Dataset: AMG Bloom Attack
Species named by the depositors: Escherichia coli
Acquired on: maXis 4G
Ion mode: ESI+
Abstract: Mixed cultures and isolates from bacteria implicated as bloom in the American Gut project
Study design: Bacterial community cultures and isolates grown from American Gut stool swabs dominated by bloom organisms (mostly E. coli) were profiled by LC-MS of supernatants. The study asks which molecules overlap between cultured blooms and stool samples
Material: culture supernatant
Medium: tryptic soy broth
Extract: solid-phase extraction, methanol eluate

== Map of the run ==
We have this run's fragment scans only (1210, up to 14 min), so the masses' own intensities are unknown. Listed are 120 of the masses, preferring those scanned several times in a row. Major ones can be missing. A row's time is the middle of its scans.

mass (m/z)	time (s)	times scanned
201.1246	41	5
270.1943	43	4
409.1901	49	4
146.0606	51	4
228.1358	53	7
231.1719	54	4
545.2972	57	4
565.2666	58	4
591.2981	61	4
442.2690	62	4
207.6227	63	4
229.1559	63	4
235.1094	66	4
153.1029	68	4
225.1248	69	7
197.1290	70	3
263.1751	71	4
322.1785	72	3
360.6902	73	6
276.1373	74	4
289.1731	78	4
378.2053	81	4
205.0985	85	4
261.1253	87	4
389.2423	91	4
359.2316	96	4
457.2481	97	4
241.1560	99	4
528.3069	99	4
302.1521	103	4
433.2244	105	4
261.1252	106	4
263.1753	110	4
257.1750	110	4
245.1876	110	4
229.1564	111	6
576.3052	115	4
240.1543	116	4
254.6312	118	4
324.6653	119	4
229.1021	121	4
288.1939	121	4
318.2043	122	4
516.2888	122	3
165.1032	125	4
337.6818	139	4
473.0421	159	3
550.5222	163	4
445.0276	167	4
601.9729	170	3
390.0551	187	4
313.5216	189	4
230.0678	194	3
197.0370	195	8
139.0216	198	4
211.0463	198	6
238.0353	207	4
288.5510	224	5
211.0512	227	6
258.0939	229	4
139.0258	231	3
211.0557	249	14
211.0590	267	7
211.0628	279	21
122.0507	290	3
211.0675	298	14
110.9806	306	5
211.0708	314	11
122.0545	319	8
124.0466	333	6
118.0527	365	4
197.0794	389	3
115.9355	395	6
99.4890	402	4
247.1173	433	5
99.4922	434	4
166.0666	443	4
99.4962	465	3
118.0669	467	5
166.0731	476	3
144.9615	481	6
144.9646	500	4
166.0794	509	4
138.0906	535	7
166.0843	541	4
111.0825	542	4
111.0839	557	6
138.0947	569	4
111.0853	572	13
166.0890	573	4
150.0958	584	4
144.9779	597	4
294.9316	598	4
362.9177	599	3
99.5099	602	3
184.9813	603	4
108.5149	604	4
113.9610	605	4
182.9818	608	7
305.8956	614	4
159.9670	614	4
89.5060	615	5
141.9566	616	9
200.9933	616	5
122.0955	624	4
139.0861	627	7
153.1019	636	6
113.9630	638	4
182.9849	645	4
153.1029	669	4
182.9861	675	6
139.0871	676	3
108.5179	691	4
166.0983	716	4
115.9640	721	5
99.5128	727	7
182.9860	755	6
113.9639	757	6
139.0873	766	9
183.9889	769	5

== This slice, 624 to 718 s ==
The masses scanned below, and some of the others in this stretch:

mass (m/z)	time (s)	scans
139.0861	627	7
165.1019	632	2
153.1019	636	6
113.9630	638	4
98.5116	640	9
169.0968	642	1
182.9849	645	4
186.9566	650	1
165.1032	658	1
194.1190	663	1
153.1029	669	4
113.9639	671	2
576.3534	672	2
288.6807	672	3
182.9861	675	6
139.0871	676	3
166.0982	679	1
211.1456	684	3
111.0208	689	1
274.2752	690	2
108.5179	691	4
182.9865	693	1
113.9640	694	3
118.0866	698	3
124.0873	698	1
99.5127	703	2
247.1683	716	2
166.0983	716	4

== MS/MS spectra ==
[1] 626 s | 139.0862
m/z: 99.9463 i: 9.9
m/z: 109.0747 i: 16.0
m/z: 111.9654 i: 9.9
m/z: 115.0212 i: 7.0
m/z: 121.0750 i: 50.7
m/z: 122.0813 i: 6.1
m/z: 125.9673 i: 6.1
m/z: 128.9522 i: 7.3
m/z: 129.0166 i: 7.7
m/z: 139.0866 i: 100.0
Best ion formula, uncertain: C7H11N2O+.

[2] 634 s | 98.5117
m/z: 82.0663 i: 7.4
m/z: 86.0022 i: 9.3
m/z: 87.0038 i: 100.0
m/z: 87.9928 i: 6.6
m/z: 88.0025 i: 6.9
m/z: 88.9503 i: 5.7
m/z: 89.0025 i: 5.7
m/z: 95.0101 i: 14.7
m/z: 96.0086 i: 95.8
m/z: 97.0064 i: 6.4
No confident formula. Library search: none.

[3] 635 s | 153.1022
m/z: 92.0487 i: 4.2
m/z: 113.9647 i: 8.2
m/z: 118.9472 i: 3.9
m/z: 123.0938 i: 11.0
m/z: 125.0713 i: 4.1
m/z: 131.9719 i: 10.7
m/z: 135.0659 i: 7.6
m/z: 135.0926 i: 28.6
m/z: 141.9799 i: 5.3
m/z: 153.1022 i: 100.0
Best ion formula, uncertain: C8H13N2O+.

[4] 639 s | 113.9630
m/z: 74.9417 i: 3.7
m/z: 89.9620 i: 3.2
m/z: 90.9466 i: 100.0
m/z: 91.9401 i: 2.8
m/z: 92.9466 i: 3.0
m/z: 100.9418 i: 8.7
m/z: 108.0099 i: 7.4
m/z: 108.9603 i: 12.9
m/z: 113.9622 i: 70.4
Reads as inorganic or metal-containing ion. Estimated probability 0.80.

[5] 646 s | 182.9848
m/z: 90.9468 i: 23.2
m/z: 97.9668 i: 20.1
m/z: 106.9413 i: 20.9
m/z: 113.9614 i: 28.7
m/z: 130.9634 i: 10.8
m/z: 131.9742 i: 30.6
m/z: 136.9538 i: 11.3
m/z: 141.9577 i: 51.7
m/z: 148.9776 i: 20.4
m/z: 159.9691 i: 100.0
Reads as inorganic or metal-containing ion. This scan alone may not settle the call. Estimated probability 0.78.

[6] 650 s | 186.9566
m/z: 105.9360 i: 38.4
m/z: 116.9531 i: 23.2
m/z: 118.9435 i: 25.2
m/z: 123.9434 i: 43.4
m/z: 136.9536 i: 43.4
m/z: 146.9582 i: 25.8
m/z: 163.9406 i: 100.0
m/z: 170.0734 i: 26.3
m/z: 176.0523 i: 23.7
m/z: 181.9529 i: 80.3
Best ion formula, uncertain: C4H5Cl2O4+. This scan alone may not settle the call. Much of the strong signal is not assigned to this ion.

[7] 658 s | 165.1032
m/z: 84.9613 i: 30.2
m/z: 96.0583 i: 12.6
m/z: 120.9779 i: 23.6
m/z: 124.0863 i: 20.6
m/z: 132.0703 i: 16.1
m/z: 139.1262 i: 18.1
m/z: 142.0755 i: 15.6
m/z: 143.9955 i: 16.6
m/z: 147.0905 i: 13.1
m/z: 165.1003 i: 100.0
Best ion formula, uncertain: C9H13N2O+. This scan alone may not settle the call. Much of the strong signal is not assigned to this ion.

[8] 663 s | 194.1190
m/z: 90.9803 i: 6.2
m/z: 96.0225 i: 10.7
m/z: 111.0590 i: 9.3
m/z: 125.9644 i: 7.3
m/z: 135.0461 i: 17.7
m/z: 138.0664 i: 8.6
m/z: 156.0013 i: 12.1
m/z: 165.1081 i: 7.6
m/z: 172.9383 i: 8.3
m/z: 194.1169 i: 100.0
Best ion formula, uncertain: C11H16NO2+. This scan alone may not settle the call.

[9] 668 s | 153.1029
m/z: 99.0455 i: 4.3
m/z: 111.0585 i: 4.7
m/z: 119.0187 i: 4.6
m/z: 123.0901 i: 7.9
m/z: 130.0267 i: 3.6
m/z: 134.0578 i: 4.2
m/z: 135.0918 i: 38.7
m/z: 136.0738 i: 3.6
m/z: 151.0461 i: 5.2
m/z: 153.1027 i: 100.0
Best ion formula, uncertain: C8H13N2O+. Estimated probability 0.63.
Peak assignments: 123.0901: C7H11N2+ (loss of CH2O); 135.0918: C8H11N2+ (loss of H2O); 136.0738: C8H10NO+ (loss of NH3); 153.1027: C8H13N2O+ precursor

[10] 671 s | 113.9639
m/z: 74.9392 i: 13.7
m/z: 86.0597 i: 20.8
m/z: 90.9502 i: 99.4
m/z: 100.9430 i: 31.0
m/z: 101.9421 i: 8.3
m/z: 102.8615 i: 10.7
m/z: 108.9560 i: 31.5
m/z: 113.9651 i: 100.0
Likely iron adduct ion: FeC2H4NO+. Estimated probability 0.96.

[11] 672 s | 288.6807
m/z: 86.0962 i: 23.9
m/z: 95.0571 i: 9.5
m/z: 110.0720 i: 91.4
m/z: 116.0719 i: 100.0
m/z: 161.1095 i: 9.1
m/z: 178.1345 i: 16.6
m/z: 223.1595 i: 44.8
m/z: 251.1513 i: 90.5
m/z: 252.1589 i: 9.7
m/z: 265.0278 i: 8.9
Small ions: 86.0962 C5H12N+. No confident formula. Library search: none.

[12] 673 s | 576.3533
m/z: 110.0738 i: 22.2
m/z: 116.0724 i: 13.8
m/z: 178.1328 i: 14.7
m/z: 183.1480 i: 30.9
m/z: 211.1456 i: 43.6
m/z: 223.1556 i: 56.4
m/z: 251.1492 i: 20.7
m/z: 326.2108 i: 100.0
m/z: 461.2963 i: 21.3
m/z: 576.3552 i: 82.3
C28H46N7O6+; most likely C28H45N7O6 as [M+H]+. No structure assigned. Estimated probability 0.93. Class: Polypeptides. This scan alone may not settle the call.
Structure candidates for C28H45N7O6 [M+H]+, most likely first: CC(C)CC(NC(=O)C1CCCN1C(=O)C(CC(C)C)NC(=O)C(N)Cc1cnc[nH]1)C(=O)N1CCCC1C(=O)O (0.12); CCC(C)C(NC(=O)C1CCCN1C(=O)C(NC(=O)C(N)Cc1cnc[nH]1)C(C)CC)C(=O)N1CCCC1C(=O)O (in silico) (0.03); CCC(C)C(NC(=O)C(N)Cc1cnc[nH]1)C(=O)N1CCCC1C(=O)NC(CC(C)C)C(=O)N1CCCC1C(=O)O (in silico) (0.03); other (0.82)
Peak assignments: 178.1328: C10H16N3+; 183.1480: C10H19N2O+; 576.3552: C28H46N7O6+ precursor

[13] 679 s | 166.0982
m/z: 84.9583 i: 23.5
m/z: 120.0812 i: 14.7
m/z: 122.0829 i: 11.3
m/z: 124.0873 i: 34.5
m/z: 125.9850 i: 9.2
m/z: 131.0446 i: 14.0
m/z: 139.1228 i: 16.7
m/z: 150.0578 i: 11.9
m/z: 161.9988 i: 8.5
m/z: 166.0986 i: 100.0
Ion formula C8H12N3O+; adduct and structure open. This scan alone may not settle the call.

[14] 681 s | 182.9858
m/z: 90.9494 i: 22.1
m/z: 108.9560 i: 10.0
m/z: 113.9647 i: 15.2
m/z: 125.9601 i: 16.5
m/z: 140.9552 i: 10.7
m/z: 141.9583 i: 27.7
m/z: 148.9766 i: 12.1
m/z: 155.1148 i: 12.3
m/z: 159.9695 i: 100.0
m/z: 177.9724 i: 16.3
Reads as inorganic or metal-containing ion. This scan alone may not settle the call. Estimated probability 0.78.

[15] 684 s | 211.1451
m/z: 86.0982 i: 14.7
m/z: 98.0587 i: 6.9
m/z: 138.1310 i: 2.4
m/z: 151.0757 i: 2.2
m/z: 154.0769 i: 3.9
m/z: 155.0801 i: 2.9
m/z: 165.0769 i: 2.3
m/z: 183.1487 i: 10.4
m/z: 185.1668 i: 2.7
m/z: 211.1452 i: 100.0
Best ion formula, uncertain: C11H19N2O2+.

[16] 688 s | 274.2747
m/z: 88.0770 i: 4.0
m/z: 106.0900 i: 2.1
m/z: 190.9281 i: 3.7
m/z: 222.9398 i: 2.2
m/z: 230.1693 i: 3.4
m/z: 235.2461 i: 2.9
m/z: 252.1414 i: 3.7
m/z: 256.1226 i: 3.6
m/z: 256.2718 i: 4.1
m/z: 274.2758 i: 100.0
Best ion formula, uncertain: C16H36NO2+.

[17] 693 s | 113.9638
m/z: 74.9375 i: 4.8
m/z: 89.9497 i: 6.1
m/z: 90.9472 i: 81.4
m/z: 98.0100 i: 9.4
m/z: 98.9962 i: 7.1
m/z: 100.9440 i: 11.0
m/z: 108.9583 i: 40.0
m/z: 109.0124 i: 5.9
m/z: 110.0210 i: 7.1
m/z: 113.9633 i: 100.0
Reads as inorganic or metal-containing ion. Estimated probability 0.80.

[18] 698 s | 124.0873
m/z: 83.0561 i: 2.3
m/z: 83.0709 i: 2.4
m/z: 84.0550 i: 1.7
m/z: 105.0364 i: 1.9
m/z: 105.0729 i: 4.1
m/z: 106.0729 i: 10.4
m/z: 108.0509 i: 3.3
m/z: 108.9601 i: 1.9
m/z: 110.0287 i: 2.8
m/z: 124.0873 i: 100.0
Ion formula C6H10N3+; adduct and structure open. This scan alone may not settle the call.

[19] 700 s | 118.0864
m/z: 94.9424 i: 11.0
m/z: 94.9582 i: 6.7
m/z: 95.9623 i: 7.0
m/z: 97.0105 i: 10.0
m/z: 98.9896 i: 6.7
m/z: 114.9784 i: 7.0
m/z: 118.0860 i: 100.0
Best ion formula, uncertain: C5H12NO2+.

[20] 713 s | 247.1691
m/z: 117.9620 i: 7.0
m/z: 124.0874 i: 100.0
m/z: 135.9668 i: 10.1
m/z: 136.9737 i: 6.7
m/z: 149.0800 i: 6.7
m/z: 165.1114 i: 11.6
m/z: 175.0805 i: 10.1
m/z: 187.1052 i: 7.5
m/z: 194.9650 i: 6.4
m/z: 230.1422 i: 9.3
Ion formula C12H19N6+; adduct and structure open. This scan alone may not settle the call. Estimated probability 0.94.
Peak assignments: 124.0874: C6H10N3+; 165.1114: C8H13N4+ (loss of C4H6N2)

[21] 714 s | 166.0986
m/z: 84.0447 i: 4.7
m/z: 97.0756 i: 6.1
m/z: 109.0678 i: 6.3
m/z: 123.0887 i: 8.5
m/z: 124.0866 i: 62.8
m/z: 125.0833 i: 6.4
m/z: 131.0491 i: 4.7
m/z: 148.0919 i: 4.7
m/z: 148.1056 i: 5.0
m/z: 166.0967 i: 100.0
C8H12N3O+; most likely C8H11N3O as [M+H]+. No structure assigned. This scan alone may not settle the call. Estimated probability 0.84.
Structure candidates for C8H11N3O [M+H]+, most likely first: N-(2,5-dimethylpyrimidin-4-yl)acetamide, CC(=O)Nc1nc(C)ncc1C (in silico) (0.08); CC(=O)Nc1cnc(C)nc1C (in silico) (0.04); CC(=O)Nc1nc(C)cnc1C (in silico) (0.03); other (0.85)
Peak assignments: 84.0447: C4H6NO+ (loss of C4H6N2); 97.0756: C5H9N2+ (loss of C3H3NO); 124.0866: C6H10N3+ (loss of C2H2O); 166.0967: C8H12N3O+ precursor

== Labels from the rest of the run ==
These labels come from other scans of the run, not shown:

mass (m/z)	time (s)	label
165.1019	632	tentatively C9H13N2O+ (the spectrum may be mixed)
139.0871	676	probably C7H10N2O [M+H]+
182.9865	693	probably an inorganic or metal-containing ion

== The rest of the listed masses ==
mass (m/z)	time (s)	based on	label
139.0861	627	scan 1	tentatively C7H11N2O+
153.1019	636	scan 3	tentatively C8H13N2O+
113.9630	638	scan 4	probably an inorganic or metal-containing ion
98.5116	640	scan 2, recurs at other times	not assigned (perhaps background, or a peak's tail)
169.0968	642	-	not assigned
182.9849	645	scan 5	probably an inorganic or metal-containing ion
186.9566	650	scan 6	tentatively C4H5Cl2O4+ (the spectrum may be mixed)
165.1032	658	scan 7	tentatively C9H13N2O+ (the spectrum may be mixed)
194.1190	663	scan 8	tentatively C11H16NO2+
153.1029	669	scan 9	tentatively C8H13N2O+
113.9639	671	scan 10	probably an iron adduct ion
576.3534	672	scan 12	probably C28H45N7O6 [M+H]+
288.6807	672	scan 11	not assigned
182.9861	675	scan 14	probably an inorganic or metal-containing ion
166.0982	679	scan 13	probably C8H12N3O+
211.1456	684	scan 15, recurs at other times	tentatively C11H19N2O2+ (perhaps background, or a peak's tail)
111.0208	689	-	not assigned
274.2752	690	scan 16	tentatively C16H36NO2+
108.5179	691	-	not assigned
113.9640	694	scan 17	probably an inorganic or metal-containing ion
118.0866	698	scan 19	tentatively C5H12NO2+
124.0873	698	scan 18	probably C6H10N3+
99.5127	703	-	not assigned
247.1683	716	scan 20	probably C12H19N6+
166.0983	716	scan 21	probably C8H11N3O [M+H]+